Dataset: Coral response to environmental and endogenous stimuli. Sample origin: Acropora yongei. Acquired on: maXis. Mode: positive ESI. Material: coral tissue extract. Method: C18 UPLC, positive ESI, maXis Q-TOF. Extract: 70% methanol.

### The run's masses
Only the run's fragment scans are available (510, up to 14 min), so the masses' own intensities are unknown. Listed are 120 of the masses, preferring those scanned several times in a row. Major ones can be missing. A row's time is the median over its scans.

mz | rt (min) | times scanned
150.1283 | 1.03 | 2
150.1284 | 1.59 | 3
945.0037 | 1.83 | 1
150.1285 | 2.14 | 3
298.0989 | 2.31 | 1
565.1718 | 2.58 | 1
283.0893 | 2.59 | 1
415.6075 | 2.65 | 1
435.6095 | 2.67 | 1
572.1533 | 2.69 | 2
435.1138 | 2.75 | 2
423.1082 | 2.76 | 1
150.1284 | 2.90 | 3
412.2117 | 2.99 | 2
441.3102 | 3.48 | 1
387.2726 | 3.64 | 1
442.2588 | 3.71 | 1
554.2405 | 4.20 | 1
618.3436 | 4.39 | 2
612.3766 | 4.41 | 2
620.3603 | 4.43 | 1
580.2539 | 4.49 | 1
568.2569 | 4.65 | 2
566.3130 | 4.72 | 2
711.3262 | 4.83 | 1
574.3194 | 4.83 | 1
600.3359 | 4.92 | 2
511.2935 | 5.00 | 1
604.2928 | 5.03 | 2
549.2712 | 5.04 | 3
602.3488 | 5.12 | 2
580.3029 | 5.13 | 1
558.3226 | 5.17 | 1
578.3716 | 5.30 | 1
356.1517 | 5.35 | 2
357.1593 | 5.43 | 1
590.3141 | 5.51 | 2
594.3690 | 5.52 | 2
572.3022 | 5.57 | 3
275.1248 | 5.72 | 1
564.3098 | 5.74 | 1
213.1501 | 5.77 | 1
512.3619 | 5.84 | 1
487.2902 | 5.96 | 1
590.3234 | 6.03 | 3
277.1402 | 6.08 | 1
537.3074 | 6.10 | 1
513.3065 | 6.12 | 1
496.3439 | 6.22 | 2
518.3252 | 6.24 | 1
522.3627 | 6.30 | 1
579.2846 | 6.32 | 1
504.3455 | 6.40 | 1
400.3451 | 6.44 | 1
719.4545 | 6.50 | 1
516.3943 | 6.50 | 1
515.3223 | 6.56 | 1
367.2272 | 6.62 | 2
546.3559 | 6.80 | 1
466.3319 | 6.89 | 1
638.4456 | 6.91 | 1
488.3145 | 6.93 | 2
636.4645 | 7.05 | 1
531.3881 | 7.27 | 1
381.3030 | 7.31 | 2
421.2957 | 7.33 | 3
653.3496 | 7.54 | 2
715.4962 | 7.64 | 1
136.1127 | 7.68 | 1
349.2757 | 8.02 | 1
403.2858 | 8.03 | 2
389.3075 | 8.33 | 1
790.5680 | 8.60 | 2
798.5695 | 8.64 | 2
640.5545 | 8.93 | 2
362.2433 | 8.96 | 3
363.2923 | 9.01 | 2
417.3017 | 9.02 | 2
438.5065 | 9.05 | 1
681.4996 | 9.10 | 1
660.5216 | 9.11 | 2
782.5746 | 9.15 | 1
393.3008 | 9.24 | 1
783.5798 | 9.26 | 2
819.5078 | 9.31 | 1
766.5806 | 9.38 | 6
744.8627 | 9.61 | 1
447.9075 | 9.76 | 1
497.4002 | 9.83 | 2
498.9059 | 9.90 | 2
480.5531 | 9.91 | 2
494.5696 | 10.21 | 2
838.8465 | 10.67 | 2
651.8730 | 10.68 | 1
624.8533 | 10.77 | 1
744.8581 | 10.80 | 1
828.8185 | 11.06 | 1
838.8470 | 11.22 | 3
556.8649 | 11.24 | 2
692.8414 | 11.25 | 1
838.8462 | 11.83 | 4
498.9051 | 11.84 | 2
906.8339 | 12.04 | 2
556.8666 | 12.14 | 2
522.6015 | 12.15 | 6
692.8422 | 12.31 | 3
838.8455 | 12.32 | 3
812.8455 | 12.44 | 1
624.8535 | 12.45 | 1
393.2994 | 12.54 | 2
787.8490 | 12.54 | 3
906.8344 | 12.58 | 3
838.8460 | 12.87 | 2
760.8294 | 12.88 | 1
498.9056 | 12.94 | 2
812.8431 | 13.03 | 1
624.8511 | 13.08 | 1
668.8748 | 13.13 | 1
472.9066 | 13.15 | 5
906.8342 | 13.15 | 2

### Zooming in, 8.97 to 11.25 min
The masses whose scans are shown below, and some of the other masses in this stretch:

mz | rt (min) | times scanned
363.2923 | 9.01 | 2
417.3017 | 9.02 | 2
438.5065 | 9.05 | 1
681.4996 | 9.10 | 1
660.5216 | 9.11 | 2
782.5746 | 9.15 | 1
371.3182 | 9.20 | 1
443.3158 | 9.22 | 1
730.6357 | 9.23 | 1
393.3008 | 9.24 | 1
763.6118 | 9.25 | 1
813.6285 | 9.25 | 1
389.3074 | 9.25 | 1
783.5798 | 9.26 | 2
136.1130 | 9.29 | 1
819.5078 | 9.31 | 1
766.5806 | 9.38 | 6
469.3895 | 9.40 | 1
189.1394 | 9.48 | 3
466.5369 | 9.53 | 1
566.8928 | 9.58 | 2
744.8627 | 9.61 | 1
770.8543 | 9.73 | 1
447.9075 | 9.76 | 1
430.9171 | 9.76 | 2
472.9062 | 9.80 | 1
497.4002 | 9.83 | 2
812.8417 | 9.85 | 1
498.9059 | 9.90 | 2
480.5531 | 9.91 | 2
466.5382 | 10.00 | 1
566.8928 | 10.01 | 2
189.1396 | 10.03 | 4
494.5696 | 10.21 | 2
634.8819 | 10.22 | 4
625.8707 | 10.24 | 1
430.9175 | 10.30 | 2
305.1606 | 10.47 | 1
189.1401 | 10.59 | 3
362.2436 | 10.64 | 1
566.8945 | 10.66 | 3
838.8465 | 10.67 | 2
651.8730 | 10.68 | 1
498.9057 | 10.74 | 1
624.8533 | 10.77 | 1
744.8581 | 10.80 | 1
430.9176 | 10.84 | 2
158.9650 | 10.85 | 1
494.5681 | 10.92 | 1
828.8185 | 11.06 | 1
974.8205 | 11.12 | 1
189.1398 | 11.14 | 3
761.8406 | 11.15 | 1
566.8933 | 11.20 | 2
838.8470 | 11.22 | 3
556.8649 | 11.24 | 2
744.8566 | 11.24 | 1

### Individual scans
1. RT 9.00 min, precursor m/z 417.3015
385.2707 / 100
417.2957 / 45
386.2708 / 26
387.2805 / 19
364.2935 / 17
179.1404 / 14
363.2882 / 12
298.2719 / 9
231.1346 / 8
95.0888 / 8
C24H42NaO4+; most likely C24H42O4 as [M+Na]+. No structure assigned. This scan alone may not settle the call. Estimated probability 0.79.
Peak assignments: 417.2957 precursor | 385.2707 C23H38NaO3+ (loss of CH4O) | 231.1346 C13H20NaO2+ (loss of C11H22O2) | 179.1404 C10H20NaO+

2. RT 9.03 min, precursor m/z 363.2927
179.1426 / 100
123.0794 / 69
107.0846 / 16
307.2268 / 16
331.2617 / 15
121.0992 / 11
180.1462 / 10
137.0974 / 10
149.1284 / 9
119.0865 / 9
Ion formula probably C23H39O3+. This scan alone may not settle the call. Estimated probability 0.69.
Peak assignments: 331.2617 C22H35O2+ (loss of CH4O) | 307.2268 C19H31O3+ (loss of C4H8) | 179.1426 C12H19O+ (loss of C11H20O2) | 137.0974 C9H13O+ | 123.0794 C8H11O+ | 119.0865 C9H11+ | 107.0846 C8H11+

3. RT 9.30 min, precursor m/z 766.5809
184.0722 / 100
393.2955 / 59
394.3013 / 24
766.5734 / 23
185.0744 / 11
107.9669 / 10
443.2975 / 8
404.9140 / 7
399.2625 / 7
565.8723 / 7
Ion formula probably C44H81NO7P+. Estimated probability 0.75.
Peak assignments: 766.5734 precursor | 399.2625 C22H40O4P+ | 184.0722 C5H15NO4P+

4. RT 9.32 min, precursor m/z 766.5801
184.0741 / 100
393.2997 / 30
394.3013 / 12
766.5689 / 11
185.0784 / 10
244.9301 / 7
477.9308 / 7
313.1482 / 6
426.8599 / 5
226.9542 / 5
Ion formula probably C44H81NO7P+. This scan alone may not settle the call. Estimated probability 0.86.
Peak assignments: 766.5689 precursor | 393.2997 C24H41O4+

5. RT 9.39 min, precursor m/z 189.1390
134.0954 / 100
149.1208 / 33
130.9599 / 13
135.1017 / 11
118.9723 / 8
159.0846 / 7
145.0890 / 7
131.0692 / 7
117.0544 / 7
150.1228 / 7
Ion formula C12H17N2+; adduct and structure open. This scan alone may not settle the call. Estimated probability 0.97.
Peak assignments: 134.0954 C9H12N+ (loss of C3H5N)

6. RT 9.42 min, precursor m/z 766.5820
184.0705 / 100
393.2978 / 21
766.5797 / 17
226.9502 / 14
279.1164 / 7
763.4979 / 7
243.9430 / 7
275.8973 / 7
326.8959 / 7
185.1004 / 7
Ion formula probably C44H81NO7P+.

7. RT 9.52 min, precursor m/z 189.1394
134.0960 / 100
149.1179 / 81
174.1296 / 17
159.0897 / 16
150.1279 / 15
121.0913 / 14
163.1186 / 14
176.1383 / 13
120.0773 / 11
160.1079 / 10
C12H17N2+; most likely C12H16N2 as [M+H]+. No structure assigned. Much of the strong signal is not assigned to this ion.

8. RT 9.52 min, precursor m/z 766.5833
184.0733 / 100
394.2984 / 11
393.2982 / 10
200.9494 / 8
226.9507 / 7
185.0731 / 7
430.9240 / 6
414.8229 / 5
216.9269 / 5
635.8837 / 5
Ion formula probably C44H81NO7P+. This scan alone may not settle the call. Estimated probability 0.86.
Peak assignments: 394.2984 C23H40NO4+ | 393.2982 C24H41O4+ | 184.0733 C5H15NO4P+

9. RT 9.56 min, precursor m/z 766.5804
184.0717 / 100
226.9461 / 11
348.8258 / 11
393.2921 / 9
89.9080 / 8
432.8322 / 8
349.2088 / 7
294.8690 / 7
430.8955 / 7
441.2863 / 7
Ion formula probably C44H81NO7P+. Estimated probability 0.58.
Peak assignments: 184.0717 C5H15NO4P+

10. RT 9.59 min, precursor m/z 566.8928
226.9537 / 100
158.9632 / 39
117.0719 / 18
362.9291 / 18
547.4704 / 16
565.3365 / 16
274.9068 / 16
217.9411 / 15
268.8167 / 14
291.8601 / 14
Likely salt cluster ion. This scan alone may not settle the call. Estimated probability 0.62.

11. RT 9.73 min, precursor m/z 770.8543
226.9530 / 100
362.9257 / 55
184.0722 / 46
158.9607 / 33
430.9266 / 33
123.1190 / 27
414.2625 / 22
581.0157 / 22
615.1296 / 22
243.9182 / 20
Likely salt cluster ion. This scan alone may not settle the call. Estimated probability 0.88.

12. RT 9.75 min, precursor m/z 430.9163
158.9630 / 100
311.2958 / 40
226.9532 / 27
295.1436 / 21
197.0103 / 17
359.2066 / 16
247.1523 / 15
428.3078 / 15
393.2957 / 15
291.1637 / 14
Likely salt cluster ion. This scan alone may not settle the call. Estimated probability 0.74.

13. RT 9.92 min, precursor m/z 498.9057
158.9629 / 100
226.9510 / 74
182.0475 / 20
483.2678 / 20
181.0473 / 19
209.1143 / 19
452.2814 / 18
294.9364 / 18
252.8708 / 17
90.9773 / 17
Likely inorganic or metal-containing ion. This scan alone may not settle the call. Estimated probability 0.73.

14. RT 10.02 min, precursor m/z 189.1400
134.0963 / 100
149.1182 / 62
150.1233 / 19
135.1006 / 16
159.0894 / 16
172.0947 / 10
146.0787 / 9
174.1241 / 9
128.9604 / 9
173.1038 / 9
C12H17N2+; most likely C12H16N2 as [M+H]+. No structure assigned. This scan alone may not settle the call. Estimated probability 0.76.
Structure candidates for C12H16N2 [M+H]+, most likely first: 2-(N,2,4,6-tetramethylanilino)acetonitrile, Cc1cc(C)c(N(C)CC#N)c(C)c1 (0.25) | not listed (0.75)
Peak assignments: 134.0963 C9H12N+ (loss of C3H5N)

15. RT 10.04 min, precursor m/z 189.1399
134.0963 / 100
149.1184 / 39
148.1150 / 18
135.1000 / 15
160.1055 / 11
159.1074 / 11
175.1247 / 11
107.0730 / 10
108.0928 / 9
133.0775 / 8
Ion formula probably C12H17N2+. This scan alone may not settle the call. Estimated probability 0.84.
Peak assignments: 175.1247 C11H15N2+ (loss of CH2) | 134.0963 C9H12N+ (loss of C3H5N) | 133.0775 C8H9N2+ (loss of C4H8)

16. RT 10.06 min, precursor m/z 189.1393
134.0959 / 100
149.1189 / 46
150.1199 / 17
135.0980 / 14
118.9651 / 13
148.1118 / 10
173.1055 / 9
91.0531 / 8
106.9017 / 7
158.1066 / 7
Ion formula C12H17N2+; adduct and structure open. This scan alone may not settle the call. Estimated probability 0.97.
Peak assignments: 173.1055 C11H13N2+ (loss of CH4) | 148.1118 C10H14N+ (loss of C2H3N) | 134.0959 C9H12N+ (loss of C3H5N) | 91.0531 C7H7+ (loss of C5H10N2)

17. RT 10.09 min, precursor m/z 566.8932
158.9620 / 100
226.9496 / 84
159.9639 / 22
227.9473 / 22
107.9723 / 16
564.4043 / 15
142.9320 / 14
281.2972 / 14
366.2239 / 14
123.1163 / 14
Likely salt cluster ion. This scan alone may not settle the call. Estimated probability 0.69.

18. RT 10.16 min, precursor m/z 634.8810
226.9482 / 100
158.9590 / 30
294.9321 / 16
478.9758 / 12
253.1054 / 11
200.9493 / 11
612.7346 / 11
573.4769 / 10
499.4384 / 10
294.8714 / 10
Likely salt cluster ion. This scan alone may not settle the call. Estimated probability 0.75.

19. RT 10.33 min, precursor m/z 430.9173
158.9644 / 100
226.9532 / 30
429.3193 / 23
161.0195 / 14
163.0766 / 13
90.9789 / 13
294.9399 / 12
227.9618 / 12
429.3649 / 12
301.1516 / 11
Likely salt cluster ion. This scan alone may not settle the call. Estimated probability 0.72.

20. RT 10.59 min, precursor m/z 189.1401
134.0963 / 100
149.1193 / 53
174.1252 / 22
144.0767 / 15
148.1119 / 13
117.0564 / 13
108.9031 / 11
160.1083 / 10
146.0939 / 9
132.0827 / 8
Ion formula probably C12H17N2+. This scan alone may not settle the call. Estimated probability 0.89.
Peak assignments: 148.1119 C10H14N+ (loss of C2H3N) | 134.0963 C9H12N+ (loss of C3H5N)

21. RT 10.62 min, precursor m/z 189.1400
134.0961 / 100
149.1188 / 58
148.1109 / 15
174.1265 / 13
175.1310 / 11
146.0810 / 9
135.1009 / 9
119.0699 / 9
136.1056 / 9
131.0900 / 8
C12H17N2+; most likely C12H16N2 as [M+H]+. No structure assigned. Estimated probability 0.87.
Peak assignments: 148.1109 C10H14N+ (loss of C2H3N) | 134.0961 C9H12N+ (loss of C3H5N)

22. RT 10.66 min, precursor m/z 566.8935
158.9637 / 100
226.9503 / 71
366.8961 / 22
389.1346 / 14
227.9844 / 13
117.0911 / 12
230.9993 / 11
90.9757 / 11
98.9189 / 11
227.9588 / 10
Probably not a sample metabolite as such: salt cluster ion, C8O8F12Na5+. This scan alone may not settle the call. Estimated probability 0.83.

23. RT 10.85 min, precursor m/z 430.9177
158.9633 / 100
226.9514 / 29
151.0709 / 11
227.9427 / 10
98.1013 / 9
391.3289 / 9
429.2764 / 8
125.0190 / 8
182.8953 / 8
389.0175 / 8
Likely salt cluster ion. Estimated probability 0.80.

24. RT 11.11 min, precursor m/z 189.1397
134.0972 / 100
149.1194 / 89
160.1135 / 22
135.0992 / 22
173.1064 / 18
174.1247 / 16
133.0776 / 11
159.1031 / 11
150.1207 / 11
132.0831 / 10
C12H17N2+; most likely C12H16N2 as [M+H]+. No structure assigned. Estimated probability 0.75.
Peak assignments: 173.1064 C11H13N2+ (loss of CH4) | 160.1135 C11H14N+ (loss of CH3N) | 134.0972 C9H12N+ (loss of C3H5N) | 133.0776 C8H9N2+ (loss of C4H8)

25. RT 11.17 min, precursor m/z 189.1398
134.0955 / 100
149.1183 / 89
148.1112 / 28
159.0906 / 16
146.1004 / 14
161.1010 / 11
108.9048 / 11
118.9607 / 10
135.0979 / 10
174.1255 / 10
Ion formula probably C12H17N2+. This scan alone may not settle the call. Estimated probability 0.87.
Peak assignments: 159.0906 C10H11N2+ (loss of C2H6) | 148.1112 C10H14N+ (loss of C2H3N) | 134.0955 C9H12N+ (loss of C3H5N)

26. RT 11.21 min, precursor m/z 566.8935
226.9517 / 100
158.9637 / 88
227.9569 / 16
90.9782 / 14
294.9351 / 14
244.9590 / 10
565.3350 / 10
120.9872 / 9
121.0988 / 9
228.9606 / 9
Likely inorganic or metal-containing ion. Estimated probability 0.80.

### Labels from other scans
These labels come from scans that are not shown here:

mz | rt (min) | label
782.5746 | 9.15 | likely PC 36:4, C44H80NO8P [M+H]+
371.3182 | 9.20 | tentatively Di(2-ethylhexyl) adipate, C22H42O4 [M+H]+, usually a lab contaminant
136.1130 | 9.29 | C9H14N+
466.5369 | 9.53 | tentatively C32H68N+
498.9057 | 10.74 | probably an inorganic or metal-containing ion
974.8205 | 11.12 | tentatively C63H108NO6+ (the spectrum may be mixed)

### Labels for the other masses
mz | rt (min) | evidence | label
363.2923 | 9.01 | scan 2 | tentatively C23H39O3+
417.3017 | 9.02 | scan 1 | probably C24H42O4 [M+Na]+
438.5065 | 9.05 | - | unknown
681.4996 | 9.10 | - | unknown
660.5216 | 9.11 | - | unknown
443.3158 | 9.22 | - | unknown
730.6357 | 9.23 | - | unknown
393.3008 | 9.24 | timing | probably [M+Na]+ of the molecule that gives 371.3182 (tentatively Di(2-ethylhexyl) adipate), usually a lab contaminant
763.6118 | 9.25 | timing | probably [2M+Na]+ of the molecule that gives 371.3182 (tentatively Di(2-ethylhexyl) adipate), usually a lab contaminant
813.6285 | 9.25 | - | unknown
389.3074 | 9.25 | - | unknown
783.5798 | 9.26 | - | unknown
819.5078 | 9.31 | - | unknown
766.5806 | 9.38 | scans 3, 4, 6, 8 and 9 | tentatively C44H81NO7P+
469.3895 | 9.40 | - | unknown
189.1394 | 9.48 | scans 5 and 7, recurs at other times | probably C12H16N2 [M+H]+ (the spectrum may be mixed) (perhaps background, or a peak's tail)
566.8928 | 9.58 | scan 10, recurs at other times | probably a salt cluster ion (perhaps background, or a peak's tail)
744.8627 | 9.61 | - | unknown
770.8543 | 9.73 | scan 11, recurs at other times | probably a salt cluster ion (perhaps background, or a peak's tail)
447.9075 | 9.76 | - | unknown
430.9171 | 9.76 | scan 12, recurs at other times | probably a salt cluster ion (perhaps background, or a peak's tail)
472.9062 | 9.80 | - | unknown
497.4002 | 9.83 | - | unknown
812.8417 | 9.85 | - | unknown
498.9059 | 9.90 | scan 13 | probably an inorganic or metal-containing ion
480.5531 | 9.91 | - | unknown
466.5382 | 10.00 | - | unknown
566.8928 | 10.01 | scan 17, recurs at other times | probably a salt cluster ion (perhaps background, or a peak's tail)
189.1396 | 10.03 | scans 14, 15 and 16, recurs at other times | probably C12H16N2 [M+H]+ (perhaps background, or a peak's tail)
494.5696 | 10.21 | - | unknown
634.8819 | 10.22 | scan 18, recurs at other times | probably a salt cluster ion (perhaps background, or a peak's tail)
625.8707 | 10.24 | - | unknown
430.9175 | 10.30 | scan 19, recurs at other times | probably a salt cluster ion (perhaps background, or a peak's tail)
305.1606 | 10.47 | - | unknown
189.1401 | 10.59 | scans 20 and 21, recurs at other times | probably C12H16N2 [M+H]+ (perhaps background, or a peak's tail)
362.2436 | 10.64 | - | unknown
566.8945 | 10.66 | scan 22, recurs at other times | probably a salt cluster ion (perhaps background, or a peak's tail)
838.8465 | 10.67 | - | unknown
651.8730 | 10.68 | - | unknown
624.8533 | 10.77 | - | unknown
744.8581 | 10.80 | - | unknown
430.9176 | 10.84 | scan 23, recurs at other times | probably a salt cluster ion (perhaps background, or a peak's tail)
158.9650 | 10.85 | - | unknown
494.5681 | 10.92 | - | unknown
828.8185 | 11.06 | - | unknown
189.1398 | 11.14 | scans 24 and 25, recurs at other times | probably C12H16N2 [M+H]+ (perhaps background, or a peak's tail)
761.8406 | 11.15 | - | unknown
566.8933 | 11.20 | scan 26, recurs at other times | probably an inorganic or metal-containing ion (perhaps background, or a peak's tail)
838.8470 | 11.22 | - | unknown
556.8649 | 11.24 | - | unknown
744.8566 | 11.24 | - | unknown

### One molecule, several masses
- At 9.20 min, 3 masses probably come from one molecule, tentatively Di(2-ethylhexyl) adipate (C22H42O4), usually a lab contaminant: 371.3182 [M+H]+, 393.3008 [M+Na]+ and 763.6118 [2M+Na]+.